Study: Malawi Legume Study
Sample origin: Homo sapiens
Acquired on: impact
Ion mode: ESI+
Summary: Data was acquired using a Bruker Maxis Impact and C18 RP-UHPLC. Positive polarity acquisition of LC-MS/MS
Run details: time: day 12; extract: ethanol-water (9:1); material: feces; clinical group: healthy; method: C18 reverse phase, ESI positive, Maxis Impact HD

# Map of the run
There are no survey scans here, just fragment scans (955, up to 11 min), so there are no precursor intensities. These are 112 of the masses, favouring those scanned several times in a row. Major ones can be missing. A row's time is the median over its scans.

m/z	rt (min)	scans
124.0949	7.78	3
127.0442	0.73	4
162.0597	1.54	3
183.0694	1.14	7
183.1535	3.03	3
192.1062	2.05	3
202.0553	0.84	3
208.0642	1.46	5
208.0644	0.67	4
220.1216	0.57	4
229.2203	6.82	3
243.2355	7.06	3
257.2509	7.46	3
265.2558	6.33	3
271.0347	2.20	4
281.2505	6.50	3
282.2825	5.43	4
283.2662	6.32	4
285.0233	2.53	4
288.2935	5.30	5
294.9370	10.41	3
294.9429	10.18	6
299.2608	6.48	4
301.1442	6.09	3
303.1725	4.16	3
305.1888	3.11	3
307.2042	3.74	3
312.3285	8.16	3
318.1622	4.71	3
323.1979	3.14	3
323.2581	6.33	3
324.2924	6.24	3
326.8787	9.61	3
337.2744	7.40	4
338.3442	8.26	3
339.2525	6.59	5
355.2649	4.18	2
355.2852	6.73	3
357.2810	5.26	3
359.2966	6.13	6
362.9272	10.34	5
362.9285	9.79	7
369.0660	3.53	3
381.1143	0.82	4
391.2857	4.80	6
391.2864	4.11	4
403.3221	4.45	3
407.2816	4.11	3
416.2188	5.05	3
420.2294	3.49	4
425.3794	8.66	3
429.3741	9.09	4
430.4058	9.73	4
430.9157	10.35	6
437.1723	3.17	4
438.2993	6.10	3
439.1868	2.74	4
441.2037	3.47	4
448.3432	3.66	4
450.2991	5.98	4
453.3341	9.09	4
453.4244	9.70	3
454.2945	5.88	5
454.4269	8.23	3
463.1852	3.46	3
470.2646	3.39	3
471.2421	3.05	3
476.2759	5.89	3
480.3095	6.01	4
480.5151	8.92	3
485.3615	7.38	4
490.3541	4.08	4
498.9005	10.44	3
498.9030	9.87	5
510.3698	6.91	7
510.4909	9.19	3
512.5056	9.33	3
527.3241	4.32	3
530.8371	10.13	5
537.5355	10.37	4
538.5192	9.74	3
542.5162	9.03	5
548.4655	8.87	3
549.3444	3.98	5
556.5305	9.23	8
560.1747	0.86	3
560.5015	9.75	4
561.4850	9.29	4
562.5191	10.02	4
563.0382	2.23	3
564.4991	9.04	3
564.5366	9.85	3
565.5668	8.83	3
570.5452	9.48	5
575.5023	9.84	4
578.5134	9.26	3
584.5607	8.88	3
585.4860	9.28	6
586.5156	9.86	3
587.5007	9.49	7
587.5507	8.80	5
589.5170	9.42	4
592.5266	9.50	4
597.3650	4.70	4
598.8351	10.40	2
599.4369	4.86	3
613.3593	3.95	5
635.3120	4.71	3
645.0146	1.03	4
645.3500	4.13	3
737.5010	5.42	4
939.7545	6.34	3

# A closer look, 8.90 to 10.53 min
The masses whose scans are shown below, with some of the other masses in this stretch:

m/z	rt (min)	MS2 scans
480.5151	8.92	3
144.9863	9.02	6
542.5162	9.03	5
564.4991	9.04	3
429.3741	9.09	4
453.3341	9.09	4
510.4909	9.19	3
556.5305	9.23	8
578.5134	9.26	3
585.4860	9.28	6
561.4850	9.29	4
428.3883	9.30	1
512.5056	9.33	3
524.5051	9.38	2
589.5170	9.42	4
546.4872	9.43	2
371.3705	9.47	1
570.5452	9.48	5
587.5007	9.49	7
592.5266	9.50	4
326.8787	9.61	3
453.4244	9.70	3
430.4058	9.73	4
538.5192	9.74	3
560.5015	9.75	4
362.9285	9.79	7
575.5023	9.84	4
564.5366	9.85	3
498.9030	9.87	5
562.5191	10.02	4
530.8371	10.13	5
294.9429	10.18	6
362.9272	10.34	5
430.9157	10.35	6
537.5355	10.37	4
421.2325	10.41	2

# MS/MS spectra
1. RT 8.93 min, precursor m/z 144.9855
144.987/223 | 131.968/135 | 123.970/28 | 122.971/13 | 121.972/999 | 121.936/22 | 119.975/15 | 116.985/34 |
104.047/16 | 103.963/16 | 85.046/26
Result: Likely inorganic or metal-containing ion.

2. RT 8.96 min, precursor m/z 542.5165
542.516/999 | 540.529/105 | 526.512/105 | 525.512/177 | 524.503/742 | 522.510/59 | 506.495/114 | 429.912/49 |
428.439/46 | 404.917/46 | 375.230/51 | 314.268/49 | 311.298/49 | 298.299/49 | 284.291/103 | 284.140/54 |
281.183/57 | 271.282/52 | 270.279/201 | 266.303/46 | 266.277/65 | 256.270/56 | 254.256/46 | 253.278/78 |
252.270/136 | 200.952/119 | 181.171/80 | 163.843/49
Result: Likely formula C33H67NO4 ([M+H]+, ion C33H68NO4+). Likely class: Sphingolipids.
Assigned peaks:
  252.270 = C17H34N+
  270.279 = C17H36NO+
  314.268 = C18H36NO3+
  506.495 = C33H64NO2+ loss of 2 H2O
  524.503 = C33H66NO3+ loss of H2O
  542.516 = precursor

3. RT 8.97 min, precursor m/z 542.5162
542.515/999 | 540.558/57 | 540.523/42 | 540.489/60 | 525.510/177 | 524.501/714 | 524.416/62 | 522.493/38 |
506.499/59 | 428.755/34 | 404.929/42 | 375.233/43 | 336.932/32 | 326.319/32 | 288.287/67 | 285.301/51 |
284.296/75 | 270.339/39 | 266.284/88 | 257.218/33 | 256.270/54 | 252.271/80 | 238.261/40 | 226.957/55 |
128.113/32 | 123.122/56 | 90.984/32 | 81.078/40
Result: Tentatively the lipid Cer 33:0;O3 (C33H67NO4, [M+H]+).
Assigned peaks:
  266.284 = C18H36N+
  284.296 = C18H38NO+
  524.501 = C33H66NO3+ loss of H2O
  542.515 = precursor

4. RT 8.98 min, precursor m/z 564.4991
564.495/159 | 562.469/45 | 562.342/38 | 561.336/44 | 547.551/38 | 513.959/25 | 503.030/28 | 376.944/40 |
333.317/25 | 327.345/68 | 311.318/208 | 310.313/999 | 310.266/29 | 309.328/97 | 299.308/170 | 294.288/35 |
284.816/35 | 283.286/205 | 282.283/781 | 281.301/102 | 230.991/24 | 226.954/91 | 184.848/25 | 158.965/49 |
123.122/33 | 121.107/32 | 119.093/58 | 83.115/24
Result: Comes out with scan 3, and together they fit one molecule, C33H67NO4, as [M+H]+ there and [M+Na]+ here. So this ion is probably C33H67NNaO4+.

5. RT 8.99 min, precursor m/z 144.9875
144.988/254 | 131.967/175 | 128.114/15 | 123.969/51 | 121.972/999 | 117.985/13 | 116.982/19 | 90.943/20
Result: Likely inorganic or metal-containing ion.

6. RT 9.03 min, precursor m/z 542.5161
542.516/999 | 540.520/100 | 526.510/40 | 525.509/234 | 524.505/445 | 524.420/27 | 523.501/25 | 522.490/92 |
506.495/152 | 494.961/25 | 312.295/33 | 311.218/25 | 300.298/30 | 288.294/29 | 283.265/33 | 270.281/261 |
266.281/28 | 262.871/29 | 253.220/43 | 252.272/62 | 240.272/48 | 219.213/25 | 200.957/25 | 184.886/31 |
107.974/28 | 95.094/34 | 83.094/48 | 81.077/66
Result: Likely formula C33H67NO4 ([M+H]+, ion C33H68NO4+).
Assigned peaks:
  270.281 = C17H36NO+
  283.265 = C18H35O2+
  506.495 = C33H64NO2+ loss of 2 H2O
  524.505 = C33H66NO3+ loss of H2O
  542.516 = precursor

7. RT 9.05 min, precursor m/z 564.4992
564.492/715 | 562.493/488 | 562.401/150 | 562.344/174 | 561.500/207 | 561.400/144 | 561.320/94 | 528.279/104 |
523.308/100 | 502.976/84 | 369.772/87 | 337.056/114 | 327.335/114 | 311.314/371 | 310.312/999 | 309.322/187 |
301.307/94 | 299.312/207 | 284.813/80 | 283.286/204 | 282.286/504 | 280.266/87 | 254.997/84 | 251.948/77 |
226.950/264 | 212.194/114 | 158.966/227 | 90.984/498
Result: Comes out with scan 3, and the two masses fit one molecule, C33H67NO4, as [M+H]+ there and [M+Na]+ here. So this ion is probably C33H67NNaO4+.

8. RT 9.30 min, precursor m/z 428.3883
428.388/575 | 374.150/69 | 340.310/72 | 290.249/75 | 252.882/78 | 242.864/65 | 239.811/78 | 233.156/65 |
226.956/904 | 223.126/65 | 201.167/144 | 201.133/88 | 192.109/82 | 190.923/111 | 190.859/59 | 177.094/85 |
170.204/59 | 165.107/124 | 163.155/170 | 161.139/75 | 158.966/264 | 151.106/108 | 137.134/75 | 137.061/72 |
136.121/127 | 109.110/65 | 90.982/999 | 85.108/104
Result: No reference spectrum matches. No formula scored well. Small ions: 163.155 C6H19N4O+, 161.139 C6H17N4O+.

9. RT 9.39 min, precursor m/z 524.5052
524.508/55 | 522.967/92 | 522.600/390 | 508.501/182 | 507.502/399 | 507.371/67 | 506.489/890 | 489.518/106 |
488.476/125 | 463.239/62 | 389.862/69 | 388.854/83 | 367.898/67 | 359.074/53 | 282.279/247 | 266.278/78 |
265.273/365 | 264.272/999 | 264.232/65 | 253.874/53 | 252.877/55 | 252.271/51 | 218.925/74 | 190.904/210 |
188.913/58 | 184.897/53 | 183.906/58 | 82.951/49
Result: [M+H]+ of Cer 18:1;O2/15:0, C33H65NO3 (rule-based lipid annotation).
Assigned peaks:
  264.232 = C17H30NO+
  282.279 = C18H36NO+
  506.489 = C33H64NO2+ loss of H2O
  524.508 = precursor

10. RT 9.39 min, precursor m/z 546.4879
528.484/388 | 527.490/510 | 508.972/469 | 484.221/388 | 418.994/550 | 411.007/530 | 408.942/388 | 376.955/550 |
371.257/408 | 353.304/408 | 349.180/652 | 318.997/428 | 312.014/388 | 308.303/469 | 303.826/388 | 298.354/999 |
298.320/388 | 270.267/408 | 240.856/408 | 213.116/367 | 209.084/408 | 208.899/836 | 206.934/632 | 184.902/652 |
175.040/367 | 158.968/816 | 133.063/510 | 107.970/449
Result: Comes out with scan 9, and the two masses fit one molecule, C33H65NO3, as [M+H]+ there and [M+Na]+ here. That would make the ion C33H65NNaO3+.

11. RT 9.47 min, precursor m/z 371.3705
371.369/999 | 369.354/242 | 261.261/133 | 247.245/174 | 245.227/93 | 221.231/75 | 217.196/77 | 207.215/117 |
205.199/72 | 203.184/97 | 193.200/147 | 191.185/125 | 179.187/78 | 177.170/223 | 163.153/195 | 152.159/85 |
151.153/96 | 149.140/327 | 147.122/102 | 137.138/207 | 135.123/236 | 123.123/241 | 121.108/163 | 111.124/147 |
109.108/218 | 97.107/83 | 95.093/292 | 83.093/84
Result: Best ion formula, uncertain: C27H47+. A better scan would help confirm this. Much of the strong signal is not assigned to this ion.

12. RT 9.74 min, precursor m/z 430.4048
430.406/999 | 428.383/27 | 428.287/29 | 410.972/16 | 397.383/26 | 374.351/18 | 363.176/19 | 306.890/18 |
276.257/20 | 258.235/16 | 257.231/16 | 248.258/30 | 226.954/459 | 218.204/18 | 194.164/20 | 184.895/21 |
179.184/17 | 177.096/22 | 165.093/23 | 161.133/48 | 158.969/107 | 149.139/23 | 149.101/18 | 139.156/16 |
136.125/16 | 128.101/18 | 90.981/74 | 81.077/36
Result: Best ion formula, uncertain: C29H52NO+. Another ion of the same compound would help confirm this.

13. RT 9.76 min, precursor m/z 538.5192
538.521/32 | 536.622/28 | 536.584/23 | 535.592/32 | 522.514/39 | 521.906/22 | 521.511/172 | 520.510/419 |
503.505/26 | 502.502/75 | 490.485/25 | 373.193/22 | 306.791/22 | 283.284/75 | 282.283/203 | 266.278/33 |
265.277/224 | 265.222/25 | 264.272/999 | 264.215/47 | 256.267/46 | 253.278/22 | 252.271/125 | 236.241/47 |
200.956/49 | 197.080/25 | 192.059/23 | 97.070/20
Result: [M+H]+ of Cer 18:1;O2/16:0, C34H67NO3; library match, given at the level the spectrum supports.
Assigned peaks:
  502.502 = C34H64NO+ loss of 2 H2O
  520.510 = C34H66NO2+ loss of H2O
  538.521 = precursor

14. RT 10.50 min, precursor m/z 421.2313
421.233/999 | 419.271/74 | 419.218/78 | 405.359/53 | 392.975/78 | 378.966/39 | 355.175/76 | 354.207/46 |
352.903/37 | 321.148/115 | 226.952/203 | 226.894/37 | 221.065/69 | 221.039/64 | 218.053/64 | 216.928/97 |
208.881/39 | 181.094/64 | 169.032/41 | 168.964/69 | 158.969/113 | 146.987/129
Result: Best ion formula, uncertain: C18H39NaO7P+. A better scan would help confirm this.

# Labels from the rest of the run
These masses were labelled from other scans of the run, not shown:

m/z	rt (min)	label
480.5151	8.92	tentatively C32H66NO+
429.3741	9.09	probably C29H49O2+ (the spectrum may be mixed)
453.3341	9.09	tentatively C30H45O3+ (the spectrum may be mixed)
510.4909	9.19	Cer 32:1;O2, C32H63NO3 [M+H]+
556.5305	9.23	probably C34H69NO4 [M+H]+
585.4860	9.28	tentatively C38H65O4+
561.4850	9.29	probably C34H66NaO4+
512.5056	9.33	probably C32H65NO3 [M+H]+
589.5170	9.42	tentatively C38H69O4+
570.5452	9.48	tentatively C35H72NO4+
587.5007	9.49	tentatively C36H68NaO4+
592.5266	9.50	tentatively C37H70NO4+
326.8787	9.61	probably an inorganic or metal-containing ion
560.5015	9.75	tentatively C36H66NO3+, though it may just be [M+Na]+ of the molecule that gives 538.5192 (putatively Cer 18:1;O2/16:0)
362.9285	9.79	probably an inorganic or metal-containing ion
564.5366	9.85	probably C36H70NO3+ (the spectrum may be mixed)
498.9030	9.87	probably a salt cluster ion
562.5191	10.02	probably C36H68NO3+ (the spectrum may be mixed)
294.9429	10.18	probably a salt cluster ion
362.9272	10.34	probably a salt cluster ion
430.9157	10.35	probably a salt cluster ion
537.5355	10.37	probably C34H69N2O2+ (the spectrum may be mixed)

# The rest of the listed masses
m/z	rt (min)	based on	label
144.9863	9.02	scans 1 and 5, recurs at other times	probably an inorganic or metal-containing ion (perhaps background, or a peak's tail)
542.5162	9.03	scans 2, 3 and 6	tentatively Cer 33:0;O3, C33H67NO4 [M+H]+
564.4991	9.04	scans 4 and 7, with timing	probably [M+Na]+ of the molecule that gives 542.5162 (tentatively Cer 33:0;O3)
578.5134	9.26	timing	probably [M+Na]+ of the molecule that gives 556.5305 (C34H69NO4)
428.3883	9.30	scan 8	unassigned
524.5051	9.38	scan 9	Cer 18:1;O2/15:0, C33H65NO3 [M+H]+
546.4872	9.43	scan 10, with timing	probably [M+Na]+ of the molecule that gives 524.5051 (Cer 18:1;O2/15:0)
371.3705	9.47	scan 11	tentatively C27H47+ (the spectrum may be mixed)
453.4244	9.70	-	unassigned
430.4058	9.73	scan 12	tentatively C29H52NO+
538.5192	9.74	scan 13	putatively Cer 18:1;O2/16:0, C34H67NO3 [M+H]+
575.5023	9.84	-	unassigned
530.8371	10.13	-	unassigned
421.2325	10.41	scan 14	tentatively C18H39NaO7P+

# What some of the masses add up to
- At 9.03 min, 2 masses probably come from one molecule, tentatively Cer 33:0;O3 (C33H67NO4): 542.5162 [M+H]+ and 564.4991 [M+Na]+.
- At 9.23 min, 2 masses probably come from one molecule, C34H69NO4: 556.5305 [M+H]+ and 578.5134 [M+Na]+.
- At 9.38 min, 2 masses probably come from one molecule, Cer 18:1;O2/15:0 (C33H65NO3): 524.5051 [M+H]+ and 546.4872 [M+Na]+.